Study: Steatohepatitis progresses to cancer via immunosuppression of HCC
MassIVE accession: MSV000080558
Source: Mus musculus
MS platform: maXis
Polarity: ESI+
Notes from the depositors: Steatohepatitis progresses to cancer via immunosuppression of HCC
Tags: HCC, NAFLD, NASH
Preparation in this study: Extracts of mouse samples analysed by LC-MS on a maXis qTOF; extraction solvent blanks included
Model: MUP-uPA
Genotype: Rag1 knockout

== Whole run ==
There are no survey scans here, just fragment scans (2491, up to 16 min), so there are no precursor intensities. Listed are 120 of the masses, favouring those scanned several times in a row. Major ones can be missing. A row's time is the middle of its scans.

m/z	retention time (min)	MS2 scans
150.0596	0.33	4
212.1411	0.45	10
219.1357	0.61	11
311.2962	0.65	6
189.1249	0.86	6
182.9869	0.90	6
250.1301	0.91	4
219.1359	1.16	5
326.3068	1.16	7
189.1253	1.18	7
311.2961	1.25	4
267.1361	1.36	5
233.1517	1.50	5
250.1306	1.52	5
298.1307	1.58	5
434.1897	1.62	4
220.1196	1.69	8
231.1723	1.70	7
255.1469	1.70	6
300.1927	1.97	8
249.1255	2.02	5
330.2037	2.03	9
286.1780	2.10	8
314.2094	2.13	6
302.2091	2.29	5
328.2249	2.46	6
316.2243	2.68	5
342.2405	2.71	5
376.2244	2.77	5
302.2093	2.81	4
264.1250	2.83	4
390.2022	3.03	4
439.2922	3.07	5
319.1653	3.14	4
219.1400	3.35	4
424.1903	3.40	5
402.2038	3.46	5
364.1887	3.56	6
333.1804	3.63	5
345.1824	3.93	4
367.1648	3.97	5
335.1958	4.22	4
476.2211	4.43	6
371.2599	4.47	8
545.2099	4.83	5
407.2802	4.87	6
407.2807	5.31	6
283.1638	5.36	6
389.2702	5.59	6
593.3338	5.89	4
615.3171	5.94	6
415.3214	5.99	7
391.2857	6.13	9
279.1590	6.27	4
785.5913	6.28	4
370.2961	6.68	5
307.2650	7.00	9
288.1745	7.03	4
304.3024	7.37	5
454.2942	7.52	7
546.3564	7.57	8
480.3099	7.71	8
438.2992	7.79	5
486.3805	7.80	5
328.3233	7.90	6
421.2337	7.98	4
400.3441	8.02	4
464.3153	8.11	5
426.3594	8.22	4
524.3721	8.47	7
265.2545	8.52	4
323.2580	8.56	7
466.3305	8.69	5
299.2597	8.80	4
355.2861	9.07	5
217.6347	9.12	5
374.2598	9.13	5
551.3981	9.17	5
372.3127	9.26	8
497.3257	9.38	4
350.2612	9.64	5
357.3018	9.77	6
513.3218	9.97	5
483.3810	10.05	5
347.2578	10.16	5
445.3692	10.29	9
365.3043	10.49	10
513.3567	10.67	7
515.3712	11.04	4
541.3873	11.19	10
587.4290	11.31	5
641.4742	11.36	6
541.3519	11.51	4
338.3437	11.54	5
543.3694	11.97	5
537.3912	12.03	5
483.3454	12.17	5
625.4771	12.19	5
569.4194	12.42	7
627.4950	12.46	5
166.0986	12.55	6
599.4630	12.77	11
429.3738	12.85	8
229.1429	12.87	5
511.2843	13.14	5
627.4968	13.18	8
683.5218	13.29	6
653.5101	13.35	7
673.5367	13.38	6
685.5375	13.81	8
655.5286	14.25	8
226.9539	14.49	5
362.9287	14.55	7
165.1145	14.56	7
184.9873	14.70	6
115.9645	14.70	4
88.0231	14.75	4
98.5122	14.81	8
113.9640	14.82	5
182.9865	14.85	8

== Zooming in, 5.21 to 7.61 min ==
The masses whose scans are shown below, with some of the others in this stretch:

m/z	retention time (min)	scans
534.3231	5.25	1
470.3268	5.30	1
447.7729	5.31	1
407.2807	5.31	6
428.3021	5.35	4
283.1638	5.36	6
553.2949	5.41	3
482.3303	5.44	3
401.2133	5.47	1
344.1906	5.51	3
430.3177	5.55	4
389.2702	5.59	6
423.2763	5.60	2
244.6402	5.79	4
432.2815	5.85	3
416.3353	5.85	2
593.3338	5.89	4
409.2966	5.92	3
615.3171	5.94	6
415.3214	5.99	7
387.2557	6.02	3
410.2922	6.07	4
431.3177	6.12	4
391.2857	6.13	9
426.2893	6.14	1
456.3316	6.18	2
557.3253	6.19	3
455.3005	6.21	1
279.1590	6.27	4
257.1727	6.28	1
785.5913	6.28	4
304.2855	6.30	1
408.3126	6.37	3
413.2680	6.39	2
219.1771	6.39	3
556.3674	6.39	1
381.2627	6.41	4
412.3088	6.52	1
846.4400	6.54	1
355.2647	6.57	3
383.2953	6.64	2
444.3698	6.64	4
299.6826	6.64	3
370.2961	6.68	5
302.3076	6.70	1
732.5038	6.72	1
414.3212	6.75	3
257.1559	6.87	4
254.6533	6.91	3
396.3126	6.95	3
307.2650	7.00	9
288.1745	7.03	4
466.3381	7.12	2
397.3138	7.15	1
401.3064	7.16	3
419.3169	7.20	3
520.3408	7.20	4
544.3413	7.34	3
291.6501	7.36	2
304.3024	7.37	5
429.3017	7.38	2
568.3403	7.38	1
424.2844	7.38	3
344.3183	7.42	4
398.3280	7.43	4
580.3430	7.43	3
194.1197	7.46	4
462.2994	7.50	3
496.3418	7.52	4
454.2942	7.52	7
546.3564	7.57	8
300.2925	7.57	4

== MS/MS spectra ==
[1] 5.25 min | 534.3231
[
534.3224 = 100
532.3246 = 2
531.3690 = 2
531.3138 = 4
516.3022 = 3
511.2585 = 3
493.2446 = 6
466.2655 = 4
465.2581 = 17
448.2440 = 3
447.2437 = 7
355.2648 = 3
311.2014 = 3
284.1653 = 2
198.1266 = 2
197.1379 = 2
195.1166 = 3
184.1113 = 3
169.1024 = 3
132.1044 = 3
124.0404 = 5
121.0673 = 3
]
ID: Losses from the precursor: C5H8 to 466.2655. Fragments with one fitting formula: 132.1044 C6H14NO2+. Formula: undetermined. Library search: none.

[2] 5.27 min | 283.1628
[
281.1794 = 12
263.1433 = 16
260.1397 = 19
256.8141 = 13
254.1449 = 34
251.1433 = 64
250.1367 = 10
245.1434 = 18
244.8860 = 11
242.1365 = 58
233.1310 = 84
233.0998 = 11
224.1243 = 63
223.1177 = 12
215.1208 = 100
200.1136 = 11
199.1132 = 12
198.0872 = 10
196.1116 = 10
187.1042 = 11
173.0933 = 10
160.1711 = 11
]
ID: Best ion formula, uncertain: C12H24N2NaO4+. This scan alone may not settle the call. Some main peaks are unassigned, so the spectrum may be mixed.

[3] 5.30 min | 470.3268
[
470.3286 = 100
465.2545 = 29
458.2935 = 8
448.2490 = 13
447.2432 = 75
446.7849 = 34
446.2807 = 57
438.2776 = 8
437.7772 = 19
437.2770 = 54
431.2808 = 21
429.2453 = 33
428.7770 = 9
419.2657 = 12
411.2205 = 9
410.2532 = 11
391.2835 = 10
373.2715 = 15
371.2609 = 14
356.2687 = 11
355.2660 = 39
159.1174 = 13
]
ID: Best ion formula, uncertain: C29H44NO4+. Another ion of the same compound would help confirm this. Some main peaks are unassigned, so the spectrum may be mixed.

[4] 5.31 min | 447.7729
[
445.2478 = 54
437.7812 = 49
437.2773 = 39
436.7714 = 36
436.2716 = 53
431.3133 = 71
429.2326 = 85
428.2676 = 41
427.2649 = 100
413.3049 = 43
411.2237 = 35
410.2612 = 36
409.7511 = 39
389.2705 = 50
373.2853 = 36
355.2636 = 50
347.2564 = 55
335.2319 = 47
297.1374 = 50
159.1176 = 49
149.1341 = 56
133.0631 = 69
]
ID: Fragments with one fitting formula: 149.1341 C11H17+. Formula: undetermined. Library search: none.

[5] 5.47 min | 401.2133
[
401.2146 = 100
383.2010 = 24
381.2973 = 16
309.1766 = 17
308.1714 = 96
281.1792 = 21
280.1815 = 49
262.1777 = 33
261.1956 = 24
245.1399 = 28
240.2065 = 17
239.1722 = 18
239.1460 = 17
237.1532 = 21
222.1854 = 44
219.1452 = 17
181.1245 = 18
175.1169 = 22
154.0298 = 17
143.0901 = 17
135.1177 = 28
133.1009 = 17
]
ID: Ion C19H33N2O5S+, likely [M+H]+ of C19H32N2O5S; structure open. This scan alone may not settle the call.
Annotated peaks:
  133.1009: C10H13+
  135.1177: C10H15+
  143.0901: C8H15S+
  175.1169: C9H19OS+
  181.1245: C11H17O2+
  222.1854: C14H24NO+
  237.1532: C11H25O3S+
  261.1956: C16H25N2O+
  308.1714: C17H26NO2S+
  383.2010: C19H31N2O4S+
  401.2146: C19H33N2O5S+ (precursor)

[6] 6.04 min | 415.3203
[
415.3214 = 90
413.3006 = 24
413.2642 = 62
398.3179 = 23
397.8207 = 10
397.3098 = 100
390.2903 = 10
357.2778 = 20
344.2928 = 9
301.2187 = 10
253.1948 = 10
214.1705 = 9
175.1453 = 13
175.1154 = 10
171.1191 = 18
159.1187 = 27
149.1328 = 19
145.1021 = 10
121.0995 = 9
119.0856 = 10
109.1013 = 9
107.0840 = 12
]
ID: Best ion formula, uncertain: C27H43O3+.
Annotated peaks:
  109.1013: C8H13+
  119.0856: C9H11+
  145.1021: C11H13+
  149.1328: C11H17+
  159.1187: C12H15+
  171.1191: C13H15+
  253.1948: C19H25+
  301.2187: C20H29O2+
  357.2778: C24H37O2+
  397.3098: C27H41O2+
  415.3214: C27H43O3+ (precursor)

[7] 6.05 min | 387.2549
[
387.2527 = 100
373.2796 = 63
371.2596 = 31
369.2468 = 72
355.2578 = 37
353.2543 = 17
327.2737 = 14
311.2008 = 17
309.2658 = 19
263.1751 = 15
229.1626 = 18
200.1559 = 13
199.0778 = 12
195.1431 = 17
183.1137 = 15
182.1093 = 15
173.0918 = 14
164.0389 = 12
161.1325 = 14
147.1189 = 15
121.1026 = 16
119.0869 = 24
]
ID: Best ion formula, uncertain: C24H35O4+.

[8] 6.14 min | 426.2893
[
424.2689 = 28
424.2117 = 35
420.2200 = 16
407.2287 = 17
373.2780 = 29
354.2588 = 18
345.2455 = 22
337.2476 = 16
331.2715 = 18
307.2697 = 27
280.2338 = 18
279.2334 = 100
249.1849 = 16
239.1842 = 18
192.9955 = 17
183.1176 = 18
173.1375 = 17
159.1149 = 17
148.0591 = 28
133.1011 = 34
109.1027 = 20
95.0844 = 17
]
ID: Best ion formula, uncertain: C23H40NO6+. This scan alone may not settle the call.

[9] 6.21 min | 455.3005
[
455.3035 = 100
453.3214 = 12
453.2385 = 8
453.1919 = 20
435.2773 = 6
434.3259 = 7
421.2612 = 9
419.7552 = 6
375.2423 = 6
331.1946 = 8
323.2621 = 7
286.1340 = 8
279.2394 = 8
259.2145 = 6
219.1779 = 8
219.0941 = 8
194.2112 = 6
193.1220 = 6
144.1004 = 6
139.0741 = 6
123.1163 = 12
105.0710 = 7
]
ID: Losses from the precursor: C5H8O4 to 323.2621. Formula: undetermined. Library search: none.

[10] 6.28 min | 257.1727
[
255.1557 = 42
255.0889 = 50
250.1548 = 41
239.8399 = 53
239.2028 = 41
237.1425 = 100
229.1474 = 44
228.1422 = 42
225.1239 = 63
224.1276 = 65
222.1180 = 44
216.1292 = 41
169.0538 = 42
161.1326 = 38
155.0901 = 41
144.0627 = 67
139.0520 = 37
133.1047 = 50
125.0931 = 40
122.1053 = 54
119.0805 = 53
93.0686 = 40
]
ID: Best ion formula, uncertain: C14H25O4+. This scan alone may not settle the call. Some main peaks are unassigned, so the spectrum may be mixed.

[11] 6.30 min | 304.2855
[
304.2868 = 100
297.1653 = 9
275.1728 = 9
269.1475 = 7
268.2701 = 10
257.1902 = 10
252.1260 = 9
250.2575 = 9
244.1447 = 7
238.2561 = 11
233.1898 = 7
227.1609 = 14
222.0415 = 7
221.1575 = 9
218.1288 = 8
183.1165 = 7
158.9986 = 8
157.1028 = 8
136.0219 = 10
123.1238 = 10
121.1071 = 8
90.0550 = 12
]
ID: Best ion formula, uncertain: C17H38NO3+. This scan alone may not settle the call.

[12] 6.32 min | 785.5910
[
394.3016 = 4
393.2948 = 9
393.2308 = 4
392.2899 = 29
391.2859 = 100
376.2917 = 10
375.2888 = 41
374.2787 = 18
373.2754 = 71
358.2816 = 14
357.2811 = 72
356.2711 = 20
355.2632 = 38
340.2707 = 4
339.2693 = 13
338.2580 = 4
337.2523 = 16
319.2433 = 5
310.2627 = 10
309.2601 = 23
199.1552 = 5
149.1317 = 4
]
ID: Best ion formula, uncertain: C48H81O8+.
Annotated peaks:
  309.2601: C23H33+
  319.2433: C24H31+
  337.2523: C24H33O+
  339.2693: C24H35O+
  355.2632: C24H35O2+
  357.2811: C24H37O2+
  373.2754: C24H37O3+
  375.2888: C24H39O3+
  391.2859: C24H39O4+
  393.2308: C22H33O6+

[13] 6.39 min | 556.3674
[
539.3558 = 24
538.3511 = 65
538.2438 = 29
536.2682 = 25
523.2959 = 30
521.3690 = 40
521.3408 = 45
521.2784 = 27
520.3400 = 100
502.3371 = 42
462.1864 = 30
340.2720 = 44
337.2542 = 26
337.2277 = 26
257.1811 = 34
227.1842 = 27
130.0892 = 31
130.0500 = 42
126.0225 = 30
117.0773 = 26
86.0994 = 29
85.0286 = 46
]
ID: Best ion formula, uncertain: C33H50NO6+. This scan alone may not settle the call.

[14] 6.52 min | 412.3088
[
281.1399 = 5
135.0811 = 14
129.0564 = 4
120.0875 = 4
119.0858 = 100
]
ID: Best ion formula, uncertain: C23H42NO5+. This scan alone may not settle the call.
Annotated peaks:
  119.0858: C9H11+
  135.0811: C9H11O+

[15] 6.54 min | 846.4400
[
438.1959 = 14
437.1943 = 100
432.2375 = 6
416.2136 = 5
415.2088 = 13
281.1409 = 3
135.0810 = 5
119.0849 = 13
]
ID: Best ion formula, uncertain: C48H64NO12+. Another ion of the same compound would help confirm this.
Annotated peaks:
  119.0849: C9H11+
  135.0810: C9H11O+

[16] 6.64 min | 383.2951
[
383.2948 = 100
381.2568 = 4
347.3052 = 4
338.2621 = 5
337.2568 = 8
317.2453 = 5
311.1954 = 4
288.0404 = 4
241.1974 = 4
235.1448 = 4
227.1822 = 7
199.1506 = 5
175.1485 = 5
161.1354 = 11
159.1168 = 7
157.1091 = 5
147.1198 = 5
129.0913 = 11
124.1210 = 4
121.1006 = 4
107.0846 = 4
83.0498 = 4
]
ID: Best ion formula, uncertain: C26H39O2+. This scan alone may not settle the call.

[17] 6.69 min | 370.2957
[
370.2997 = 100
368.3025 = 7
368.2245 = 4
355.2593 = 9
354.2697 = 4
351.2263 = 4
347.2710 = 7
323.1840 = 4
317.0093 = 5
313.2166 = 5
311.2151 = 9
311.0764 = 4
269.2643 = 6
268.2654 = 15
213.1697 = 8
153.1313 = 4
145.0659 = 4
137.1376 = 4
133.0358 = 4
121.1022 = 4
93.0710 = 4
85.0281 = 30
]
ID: Best ion formula, uncertain: C21H40NO4+.

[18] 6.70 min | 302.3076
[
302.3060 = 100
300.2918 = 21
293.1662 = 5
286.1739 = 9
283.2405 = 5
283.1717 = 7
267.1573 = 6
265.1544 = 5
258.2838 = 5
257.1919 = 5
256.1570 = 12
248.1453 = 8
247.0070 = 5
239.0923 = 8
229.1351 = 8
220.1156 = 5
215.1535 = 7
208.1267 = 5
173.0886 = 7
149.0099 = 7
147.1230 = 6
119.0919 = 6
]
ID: Best ion formula, uncertain: C18H40NO2+.

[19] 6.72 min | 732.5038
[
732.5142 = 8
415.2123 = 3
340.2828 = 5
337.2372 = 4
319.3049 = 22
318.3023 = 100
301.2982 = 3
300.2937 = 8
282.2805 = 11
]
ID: Tentative formulas, best first: C42H70NO9+, score 0.16. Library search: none.

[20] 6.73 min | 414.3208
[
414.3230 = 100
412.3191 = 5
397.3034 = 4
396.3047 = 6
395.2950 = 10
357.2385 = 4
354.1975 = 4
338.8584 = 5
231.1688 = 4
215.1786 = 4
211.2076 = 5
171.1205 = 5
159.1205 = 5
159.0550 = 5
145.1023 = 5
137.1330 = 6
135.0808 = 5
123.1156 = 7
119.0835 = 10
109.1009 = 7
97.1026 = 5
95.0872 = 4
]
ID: Best ion formula, uncertain: C23H44NO5+. This scan alone may not settle the call.

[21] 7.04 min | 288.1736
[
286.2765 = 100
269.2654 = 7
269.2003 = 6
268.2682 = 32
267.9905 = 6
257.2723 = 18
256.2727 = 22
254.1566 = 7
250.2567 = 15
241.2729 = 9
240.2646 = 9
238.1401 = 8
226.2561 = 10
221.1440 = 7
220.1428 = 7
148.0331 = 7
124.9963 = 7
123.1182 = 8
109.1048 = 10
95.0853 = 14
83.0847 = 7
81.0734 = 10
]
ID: Fragments with one fitting formula: 123.1182 C9H15+, 83.0847 C6H11+. Formula: undetermined. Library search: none.

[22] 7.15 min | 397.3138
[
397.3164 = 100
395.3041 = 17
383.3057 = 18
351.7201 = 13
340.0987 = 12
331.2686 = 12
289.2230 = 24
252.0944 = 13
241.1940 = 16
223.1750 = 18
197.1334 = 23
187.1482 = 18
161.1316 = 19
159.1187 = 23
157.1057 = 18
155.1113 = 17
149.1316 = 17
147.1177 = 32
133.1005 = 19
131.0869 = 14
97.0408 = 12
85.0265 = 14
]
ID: Best ion formula, uncertain: C27H41O2+. This scan alone may not settle the call.

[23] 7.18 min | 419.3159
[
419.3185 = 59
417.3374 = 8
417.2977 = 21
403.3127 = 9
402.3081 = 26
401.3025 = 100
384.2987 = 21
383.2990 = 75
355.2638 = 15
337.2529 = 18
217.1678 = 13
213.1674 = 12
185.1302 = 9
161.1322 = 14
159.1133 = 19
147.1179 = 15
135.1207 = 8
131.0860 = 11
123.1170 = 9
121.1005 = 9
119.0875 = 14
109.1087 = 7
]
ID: Ion C26H43O4+, likely [M+H]+ of C26H42O4; structure open. Likely class: Steroids and steroid derivatives.
Annotated peaks:
  119.0875: C9H11+
  121.1005: C9H13+
  123.1170: C9H15+
  131.0860: C10H11+
  147.1179: C11H15+
  161.1322: C12H17+
  337.2529: C24H33O+
  355.2638: C24H35O2+
  383.2990: C26H39O2+
  401.3025: C26H41O3+
  419.3185: C26H43O4+ (precursor)

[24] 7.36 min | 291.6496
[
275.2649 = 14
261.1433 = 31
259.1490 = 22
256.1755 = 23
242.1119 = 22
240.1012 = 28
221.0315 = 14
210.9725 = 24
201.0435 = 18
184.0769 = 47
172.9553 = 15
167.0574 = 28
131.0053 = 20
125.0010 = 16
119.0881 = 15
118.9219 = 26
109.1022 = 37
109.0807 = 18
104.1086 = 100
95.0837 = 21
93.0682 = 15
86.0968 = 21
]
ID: Fragments with one fitting formula: 86.0968 C5H12N+. Possible markers: 86.0968 (leucine or isoleucine immonium). Formula: undetermined. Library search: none.

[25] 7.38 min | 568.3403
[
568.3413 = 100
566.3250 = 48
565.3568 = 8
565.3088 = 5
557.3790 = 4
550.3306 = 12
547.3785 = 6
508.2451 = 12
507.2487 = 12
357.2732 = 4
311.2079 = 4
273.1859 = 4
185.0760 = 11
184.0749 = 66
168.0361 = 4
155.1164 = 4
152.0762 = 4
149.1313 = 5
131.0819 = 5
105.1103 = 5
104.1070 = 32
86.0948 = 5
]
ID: A weak lead: LPC 22:6, C30H50NO7P, [M+H]+.
Annotated peaks:
  104.1070: C5H14NO+
  273.1859: C18H25O2+
  550.3306: C30H49NO6P+
  568.3413: C30H51NO7P+ (precursor)

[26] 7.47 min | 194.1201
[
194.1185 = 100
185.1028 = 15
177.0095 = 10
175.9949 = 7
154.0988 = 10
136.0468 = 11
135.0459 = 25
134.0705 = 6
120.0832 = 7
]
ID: Best ion formula, uncertain: C11H16NO2+. This scan alone may not settle the call.

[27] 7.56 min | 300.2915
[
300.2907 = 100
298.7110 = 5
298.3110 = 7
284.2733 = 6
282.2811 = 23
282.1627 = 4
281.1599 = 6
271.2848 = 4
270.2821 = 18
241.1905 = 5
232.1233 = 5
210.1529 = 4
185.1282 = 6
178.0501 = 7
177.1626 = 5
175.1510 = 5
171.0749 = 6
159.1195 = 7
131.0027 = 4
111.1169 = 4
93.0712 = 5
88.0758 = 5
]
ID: Best ion formula, uncertain: C18H38NO2+.

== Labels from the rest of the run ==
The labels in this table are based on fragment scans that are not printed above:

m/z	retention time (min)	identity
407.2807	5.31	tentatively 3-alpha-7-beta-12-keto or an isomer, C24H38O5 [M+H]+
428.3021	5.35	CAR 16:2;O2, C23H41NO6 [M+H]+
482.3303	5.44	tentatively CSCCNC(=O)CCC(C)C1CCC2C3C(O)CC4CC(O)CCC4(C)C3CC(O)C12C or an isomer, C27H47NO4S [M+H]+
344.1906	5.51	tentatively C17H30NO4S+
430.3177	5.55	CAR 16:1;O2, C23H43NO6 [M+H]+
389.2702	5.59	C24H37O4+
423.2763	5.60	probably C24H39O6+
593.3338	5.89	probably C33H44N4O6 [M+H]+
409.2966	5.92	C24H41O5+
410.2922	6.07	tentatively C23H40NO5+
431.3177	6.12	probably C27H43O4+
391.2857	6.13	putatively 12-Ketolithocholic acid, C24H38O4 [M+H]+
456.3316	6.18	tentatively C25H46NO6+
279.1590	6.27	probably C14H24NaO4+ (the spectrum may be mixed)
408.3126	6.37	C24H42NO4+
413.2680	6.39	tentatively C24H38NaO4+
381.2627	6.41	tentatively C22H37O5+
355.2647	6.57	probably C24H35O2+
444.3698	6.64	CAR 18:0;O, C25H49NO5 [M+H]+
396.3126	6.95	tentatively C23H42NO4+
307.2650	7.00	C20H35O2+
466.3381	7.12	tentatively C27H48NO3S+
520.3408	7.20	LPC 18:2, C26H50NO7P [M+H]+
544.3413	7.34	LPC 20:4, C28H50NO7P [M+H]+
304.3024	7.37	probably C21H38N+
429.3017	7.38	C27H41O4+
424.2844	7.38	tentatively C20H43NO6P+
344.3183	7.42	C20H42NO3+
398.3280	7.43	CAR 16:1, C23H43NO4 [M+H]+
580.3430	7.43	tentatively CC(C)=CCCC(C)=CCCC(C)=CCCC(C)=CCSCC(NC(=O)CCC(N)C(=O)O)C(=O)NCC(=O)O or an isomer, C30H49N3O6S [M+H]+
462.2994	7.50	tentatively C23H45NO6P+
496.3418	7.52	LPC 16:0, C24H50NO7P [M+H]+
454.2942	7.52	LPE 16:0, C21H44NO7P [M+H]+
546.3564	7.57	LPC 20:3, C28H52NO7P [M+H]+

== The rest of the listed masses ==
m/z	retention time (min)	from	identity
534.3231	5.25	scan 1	unknown
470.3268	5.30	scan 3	tentatively C29H44NO4+ (the spectrum may be mixed)
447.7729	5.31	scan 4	unknown
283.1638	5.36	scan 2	tentatively C12H24N2NaO4+ (the spectrum may be mixed)
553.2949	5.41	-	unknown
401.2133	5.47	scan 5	probably C19H32N2O5S [M+H]+
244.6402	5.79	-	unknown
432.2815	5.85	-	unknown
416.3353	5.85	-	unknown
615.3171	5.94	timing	probably [M+Na]+ of the molecule that gives 593.3338 (C33H44N4O6)
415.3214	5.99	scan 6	tentatively C27H43O3+
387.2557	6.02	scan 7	tentatively C24H35O4+
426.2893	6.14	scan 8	tentatively C23H40NO6+
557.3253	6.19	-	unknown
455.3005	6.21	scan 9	unknown
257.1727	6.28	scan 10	tentatively C14H25O4+ (the spectrum may be mixed)
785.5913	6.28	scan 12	tentatively C48H81O8+
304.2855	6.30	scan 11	tentatively C17H38NO3+
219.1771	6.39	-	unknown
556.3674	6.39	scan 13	tentatively C33H50NO6+
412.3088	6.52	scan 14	tentatively C23H42NO5+
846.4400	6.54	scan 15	tentatively C48H64NO12+
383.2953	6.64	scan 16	tentatively C26H39O2+
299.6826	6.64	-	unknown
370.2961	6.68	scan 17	tentatively C21H40NO4+
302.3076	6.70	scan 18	tentatively C18H40NO2+
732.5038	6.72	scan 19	unknown
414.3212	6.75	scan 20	tentatively C23H44NO5+
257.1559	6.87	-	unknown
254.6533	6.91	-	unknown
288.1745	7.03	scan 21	unknown
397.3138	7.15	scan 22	tentatively C27H41O2+
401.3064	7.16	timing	probably [M+H-H2O]+ of the molecule that gives 419.3169 (C26H42O4)
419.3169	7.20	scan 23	probably C26H42O4 [M+H]+
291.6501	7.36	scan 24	unknown
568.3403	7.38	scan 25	tentatively LPC 22:6, C30H50NO7P [M+H]+
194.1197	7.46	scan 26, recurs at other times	tentatively C11H16NO2+ (perhaps background, or a peak's tail)
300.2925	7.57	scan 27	tentatively C18H38NO2+

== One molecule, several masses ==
- At 5.89 min, 2 masses probably come from one molecule, C33H44N4O6: 593.3338 [M+H]+ and 615.3171 [M+Na]+.
- At 7.20 min, 2 masses probably come from one molecule, C26H42O4: 419.3169 [M+H]+ and 401.3064 [M+H-H2O]+.